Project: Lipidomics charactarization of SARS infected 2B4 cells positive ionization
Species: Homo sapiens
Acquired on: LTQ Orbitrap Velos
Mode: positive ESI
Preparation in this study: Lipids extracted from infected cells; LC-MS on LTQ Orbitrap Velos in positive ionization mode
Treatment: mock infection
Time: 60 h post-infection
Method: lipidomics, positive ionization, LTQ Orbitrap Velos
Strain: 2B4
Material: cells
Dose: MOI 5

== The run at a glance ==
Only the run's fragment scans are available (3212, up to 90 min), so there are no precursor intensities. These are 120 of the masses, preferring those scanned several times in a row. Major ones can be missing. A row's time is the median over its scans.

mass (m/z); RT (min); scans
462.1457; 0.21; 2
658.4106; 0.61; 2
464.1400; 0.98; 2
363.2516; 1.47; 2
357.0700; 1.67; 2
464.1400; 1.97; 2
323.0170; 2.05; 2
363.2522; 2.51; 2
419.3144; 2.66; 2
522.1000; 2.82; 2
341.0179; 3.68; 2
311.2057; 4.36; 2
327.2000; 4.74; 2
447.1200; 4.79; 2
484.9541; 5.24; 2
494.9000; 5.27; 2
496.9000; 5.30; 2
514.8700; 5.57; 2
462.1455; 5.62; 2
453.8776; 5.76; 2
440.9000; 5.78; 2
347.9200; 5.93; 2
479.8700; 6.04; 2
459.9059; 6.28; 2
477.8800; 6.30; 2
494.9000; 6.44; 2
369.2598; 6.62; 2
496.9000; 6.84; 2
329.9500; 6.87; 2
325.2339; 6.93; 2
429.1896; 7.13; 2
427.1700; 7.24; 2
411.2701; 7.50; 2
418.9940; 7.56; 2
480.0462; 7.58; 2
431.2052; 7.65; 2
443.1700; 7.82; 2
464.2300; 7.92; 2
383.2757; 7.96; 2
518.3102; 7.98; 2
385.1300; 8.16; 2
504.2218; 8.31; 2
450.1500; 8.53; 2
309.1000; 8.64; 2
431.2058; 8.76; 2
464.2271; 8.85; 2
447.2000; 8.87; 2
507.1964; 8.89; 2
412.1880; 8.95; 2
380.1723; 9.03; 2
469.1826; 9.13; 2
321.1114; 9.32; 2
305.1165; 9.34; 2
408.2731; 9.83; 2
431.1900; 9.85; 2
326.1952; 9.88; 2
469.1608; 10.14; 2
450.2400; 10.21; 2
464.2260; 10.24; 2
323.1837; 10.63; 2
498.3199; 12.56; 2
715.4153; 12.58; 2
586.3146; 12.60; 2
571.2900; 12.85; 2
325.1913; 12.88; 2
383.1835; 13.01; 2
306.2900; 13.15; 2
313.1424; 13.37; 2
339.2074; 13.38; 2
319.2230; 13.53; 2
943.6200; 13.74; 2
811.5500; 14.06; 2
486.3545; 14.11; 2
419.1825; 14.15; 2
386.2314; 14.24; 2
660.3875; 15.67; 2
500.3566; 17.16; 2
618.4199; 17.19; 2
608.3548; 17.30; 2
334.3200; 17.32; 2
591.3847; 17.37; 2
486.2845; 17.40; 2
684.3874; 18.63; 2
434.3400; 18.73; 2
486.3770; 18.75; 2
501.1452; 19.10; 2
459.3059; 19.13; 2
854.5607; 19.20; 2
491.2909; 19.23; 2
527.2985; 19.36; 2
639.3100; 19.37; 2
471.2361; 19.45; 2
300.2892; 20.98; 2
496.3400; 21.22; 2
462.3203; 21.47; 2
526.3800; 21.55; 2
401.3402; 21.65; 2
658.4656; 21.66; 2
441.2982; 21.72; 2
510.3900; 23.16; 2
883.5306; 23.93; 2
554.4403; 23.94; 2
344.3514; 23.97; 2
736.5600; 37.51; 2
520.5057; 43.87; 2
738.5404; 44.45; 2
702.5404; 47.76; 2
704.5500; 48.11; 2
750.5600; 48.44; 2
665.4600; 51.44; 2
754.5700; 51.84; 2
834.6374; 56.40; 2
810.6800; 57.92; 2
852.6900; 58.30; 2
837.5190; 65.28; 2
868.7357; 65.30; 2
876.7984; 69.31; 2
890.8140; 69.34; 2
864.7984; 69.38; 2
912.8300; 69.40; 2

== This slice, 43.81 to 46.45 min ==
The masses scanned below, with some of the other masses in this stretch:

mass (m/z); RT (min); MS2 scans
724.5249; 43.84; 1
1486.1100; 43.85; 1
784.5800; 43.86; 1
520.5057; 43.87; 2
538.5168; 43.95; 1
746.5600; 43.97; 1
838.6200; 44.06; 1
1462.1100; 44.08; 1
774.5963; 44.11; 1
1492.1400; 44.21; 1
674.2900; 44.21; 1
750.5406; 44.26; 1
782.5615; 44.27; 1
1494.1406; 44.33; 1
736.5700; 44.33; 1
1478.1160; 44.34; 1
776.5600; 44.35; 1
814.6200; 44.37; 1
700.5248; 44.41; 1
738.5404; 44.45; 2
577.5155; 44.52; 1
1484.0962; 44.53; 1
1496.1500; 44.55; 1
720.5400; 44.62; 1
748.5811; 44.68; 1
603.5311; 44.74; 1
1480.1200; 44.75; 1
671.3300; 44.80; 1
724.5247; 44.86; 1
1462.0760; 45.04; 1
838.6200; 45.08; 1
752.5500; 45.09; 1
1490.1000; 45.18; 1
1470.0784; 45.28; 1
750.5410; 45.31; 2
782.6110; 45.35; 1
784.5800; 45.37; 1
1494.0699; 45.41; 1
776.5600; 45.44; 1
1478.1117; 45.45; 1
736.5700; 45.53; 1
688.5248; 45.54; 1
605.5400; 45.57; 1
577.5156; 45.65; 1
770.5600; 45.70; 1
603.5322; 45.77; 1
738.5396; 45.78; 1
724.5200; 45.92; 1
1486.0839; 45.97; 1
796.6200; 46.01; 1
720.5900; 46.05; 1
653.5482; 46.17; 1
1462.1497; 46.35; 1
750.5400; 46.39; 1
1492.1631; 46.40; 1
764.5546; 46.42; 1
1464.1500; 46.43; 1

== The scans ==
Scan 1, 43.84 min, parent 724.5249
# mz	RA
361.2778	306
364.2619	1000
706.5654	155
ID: Tentative composition C41H75NO7P+. Class: Glycerophospholipids.

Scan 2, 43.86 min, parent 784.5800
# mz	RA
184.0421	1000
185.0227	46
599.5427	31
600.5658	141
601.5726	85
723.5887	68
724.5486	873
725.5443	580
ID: Tentatively the lipid PC 36:3 (C44H82NO8P, [M+H]+). This scan alone may not settle the call.
Fragment ions: 725.5443 C42H78O7P+

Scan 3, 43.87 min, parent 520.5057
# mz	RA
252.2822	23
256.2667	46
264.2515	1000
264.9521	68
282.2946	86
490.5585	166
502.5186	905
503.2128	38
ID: The ion is C34H66NO2+. This scan alone may not settle the call. Much of the strong signal is not assigned to this ion.

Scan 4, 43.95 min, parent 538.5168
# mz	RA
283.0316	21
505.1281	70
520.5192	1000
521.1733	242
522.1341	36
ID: Tentative composition C34H68NO3+. Much of the strong signal is not assigned to this ion.

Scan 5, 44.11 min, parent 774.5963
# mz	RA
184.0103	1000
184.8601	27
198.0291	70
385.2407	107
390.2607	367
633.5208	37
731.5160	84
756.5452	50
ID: Tentative composition C43H85NO8P+. This scan alone may not settle the call.

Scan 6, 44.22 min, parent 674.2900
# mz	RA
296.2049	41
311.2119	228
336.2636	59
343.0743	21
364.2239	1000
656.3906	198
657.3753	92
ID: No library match. Candidate ion formulas, none certain: C31H49NO13P+, score 0.10.

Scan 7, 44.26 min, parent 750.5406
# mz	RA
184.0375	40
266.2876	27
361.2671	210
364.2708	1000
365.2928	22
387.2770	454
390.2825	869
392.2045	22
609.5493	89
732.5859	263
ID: Tentative composition C43H77NO7P+.

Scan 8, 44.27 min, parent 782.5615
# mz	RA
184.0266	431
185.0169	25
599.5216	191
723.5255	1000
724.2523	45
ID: Tentative composition C42H82NNaO8P+. Class: Glycerophospholipids. This scan alone may not settle the call.

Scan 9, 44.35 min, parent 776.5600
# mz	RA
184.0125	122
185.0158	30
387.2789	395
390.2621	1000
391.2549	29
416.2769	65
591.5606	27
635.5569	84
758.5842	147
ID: Probably PE O-40:7, C45H78NO7P, as [M+H]+. This scan alone may not settle the call.
Fragment ions: 390.2621 C23H36NO4+

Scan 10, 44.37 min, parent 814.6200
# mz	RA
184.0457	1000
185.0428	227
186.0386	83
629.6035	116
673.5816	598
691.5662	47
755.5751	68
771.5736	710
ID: Tentative composition C46H89NO8P+. This scan alone may not settle the call.

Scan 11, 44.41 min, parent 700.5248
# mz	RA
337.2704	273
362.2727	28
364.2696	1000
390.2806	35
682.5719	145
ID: Tentative composition C39H75NO7P+. This scan alone may not settle the call.

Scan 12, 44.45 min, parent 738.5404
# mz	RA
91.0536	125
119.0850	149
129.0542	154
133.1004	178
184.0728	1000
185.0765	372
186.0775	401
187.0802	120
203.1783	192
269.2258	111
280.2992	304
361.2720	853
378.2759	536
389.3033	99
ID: Lipid: PC O-34:5 (C42H76NO7P, [M+H]+). Sum composition; the individual chains are not resolved.
Fragment ions: 91.0536 C7H7+; 119.0850 C9H11+; 129.0542 C6H9O3+; 133.1004 C10H13+; 184.0728 C5H15NO4P+; 186.0775 C8H12NO4+; 203.1783 C15H23+; 269.2258 C20H29+; 280.2992 C19H38N+; 361.2720 C23H37O3+; 389.3033 C25H41O3+

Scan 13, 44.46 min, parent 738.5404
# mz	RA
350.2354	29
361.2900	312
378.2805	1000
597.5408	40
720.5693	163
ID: Tentative composition C42H77NO7P+.

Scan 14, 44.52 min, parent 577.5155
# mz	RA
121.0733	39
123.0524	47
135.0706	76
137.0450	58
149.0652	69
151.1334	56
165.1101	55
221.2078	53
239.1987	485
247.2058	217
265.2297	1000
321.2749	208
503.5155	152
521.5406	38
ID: Tentative composition C37H69O4+.
Fragment ions: 165.1101 C7H17O4+; 239.1987 C15H27O2+; 247.2058 C17H27O+; 321.2749 C21H37O2+; 503.5155 C35H67O+

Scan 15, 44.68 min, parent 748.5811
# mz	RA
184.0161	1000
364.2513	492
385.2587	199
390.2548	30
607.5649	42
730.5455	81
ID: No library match. Candidate ion formulas, none certain: C41H83NO8P+, score 0.56. If right, neutral C41H82NO8P, [M+H]+. If C41H83NO8P+: assigned ions: 607.5649 C39H75O4+, 184.0161 C7H7NO3P+.

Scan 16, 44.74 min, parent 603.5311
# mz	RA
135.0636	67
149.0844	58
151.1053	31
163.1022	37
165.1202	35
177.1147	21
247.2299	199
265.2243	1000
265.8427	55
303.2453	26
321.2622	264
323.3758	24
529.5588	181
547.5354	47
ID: The ion is C39H71O4+. This scan alone may not settle the call. Much of the strong signal is not assigned to this ion.

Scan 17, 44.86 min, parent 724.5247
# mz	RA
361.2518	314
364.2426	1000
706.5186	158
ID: Likely formula C41H74NO7P ([M+H]+, ion C41H75NO7P+). This scan alone may not settle the call.
Fragment ions: 706.5186 C41H73NO6P+

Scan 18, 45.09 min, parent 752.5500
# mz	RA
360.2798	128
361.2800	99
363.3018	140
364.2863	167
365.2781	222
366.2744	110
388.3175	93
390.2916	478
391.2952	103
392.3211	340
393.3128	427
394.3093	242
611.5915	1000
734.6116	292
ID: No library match. Candidate ion formulas, none certain: C43H79NO7P+, score 0.09.

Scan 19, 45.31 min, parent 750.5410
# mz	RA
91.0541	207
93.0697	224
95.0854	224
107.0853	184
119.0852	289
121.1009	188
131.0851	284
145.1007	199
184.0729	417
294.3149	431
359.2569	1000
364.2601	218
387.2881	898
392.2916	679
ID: The ion is C43H77NO7P+. Class: Glycerophospholipids.
Fragment ions: 91.0541 C7H7+; 93.0697 C7H9+; 95.0854 C7H11+; 107.0853 C8H11+; 119.0852 C9H11+; 121.1009 C9H13+; 131.0851 C10H11+; 145.1007 C11H13+; 184.0729 C5H15NO4P+; 294.3149 C20H40N+; 359.2569 C23H35O3+; 387.2881 C25H39O3+

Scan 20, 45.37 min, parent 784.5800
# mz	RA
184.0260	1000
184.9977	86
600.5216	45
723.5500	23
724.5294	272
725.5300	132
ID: Likely formula C44H82NO8P ([M+H]+, ion C44H83NO8P+). Class: Glycerophospholipids. This scan alone may not settle the call.
Fragment ions: 184.9977 C7H6O4P+; 724.5294 C41H75NO7P+

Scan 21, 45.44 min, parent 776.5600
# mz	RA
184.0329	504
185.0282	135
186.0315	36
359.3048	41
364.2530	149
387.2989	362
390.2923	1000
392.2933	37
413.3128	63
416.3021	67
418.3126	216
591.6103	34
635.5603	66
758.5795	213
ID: Tentative composition C45H79NO7P+. This scan alone may not settle the call.
Fragment ions: 387.2989 C22H44O3P+

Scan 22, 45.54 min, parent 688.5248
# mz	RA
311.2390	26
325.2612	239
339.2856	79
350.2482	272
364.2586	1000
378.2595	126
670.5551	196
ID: Likely formula C38H74NO7P ([M+H]+, ion C38H75NO7P+). Class: Glycerophospholipids. This scan alone may not settle the call.
Fragment ions: 339.2856 C21H39O3+

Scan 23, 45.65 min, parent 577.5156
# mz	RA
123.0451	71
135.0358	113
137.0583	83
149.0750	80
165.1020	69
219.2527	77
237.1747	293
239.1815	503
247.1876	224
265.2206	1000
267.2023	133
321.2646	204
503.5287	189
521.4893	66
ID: Tentative composition C37H69O4+. This scan alone may not settle the call.

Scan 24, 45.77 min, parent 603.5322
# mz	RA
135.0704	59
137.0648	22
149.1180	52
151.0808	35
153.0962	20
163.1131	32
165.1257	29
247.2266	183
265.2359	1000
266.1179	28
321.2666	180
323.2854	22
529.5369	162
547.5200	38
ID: The ion is C39H71O4+. This scan alone may not settle the call.

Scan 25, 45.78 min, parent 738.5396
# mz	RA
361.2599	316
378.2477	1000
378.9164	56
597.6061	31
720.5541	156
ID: Tentative composition C42H77NO7P+. This scan alone may not settle the call.

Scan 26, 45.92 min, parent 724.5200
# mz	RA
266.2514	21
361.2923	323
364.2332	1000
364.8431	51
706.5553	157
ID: Tentative composition C41H75NO7P+. This scan alone may not settle the call.

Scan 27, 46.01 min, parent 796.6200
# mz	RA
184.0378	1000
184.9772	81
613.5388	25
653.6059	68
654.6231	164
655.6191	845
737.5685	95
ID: Tentative composition C46H87NO7P+. This scan alone may not settle the call.

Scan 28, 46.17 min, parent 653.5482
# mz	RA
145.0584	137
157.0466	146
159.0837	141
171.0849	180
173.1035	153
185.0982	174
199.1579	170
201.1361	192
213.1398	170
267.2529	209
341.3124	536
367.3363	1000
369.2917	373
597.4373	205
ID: Tentative composition C43H73O4+. This scan alone may not settle the call. Much of the strong signal is not assigned to this ion.

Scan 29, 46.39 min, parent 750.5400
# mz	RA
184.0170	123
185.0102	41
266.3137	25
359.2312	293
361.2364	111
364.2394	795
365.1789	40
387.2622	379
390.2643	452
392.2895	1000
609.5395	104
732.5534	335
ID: Tentative composition C43H77NO7P+. Class: Glycerophospholipids. This scan alone may not settle the call.
Fragment ions: 184.0170 C7H7NO3P+; 359.2312 C19H36O4P+; 361.2364 C22H33O4+; 387.2622 C21H40O4P+; 390.2643 C23H36NO4+

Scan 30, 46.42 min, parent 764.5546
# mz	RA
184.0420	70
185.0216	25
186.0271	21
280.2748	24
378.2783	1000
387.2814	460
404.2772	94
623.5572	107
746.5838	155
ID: Tentative composition C44H79NO7P+. This scan alone may not settle the call.
Fragment ions: 404.2772 C24H38NO4+

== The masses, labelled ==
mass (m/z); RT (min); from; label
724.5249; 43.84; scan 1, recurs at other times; tentatively C41H75NO7P+ (perhaps background, or a peak's tail)
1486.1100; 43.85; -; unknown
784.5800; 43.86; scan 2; tentatively PC 36:3, C44H82NO8P [M+H]+
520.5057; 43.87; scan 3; probably C34H66NO2+ (the spectrum may be mixed)
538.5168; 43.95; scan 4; tentatively C34H68NO3+ (the spectrum may be mixed)
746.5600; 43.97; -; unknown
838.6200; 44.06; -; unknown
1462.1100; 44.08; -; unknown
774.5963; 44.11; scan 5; tentatively C43H85NO8P+
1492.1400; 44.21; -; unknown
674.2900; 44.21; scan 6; unknown
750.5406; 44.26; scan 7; tentatively C43H77NO7P+
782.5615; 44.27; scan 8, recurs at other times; tentatively C42H82NNaO8P+ (perhaps background, or a peak's tail)
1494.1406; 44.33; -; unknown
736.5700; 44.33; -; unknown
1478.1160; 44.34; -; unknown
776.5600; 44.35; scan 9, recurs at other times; likely PE O-40:7, C45H78NO7P [M+H]+ (perhaps background, or a peak's tail)
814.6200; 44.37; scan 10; tentatively C46H89NO8P+
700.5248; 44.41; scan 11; tentatively C39H75NO7P+
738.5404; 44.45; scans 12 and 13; PC O-34:5, C42H76NO7P [M+H]+
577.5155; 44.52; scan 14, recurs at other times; tentatively C37H69O4+ (perhaps background, or a peak's tail)
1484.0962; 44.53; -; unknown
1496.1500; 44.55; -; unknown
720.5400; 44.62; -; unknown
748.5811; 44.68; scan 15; unknown
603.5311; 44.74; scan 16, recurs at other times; probably C39H71O4+ (the spectrum may be mixed) (perhaps background, or a peak's tail)
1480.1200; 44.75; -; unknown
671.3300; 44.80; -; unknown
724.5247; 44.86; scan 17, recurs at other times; probably C41H74NO7P [M+H]+ (perhaps background, or a peak's tail)
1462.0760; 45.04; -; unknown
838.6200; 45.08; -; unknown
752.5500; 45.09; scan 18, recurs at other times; unknown (perhaps background, or a peak's tail)
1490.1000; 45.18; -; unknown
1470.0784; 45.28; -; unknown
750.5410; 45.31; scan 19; C43H77NO7P+
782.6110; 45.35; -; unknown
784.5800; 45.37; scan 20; probably C44H82NO8P [M+H]+
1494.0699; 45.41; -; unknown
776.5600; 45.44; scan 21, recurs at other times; tentatively C45H79NO7P+ (perhaps background, or a peak's tail)
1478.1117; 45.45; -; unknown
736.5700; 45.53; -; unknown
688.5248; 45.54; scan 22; probably C38H74NO7P [M+H]+
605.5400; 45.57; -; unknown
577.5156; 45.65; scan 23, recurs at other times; tentatively C37H69O4+ (perhaps background, or a peak's tail)
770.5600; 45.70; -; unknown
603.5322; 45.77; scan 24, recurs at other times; probably C39H71O4+ (perhaps background, or a peak's tail)
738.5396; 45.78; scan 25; tentatively C42H77NO7P+
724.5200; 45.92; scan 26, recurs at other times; tentatively C41H75NO7P+ (perhaps background, or a peak's tail)
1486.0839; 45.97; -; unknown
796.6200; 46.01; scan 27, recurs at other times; tentatively C46H87NO7P+ (perhaps background, or a peak's tail)
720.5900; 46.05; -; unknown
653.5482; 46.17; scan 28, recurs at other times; tentatively C43H73O4+ (the spectrum may be mixed) (perhaps background, or a peak's tail)
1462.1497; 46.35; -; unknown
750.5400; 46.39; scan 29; tentatively C43H77NO7P+
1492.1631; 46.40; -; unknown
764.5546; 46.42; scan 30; tentatively C44H79NO7P+
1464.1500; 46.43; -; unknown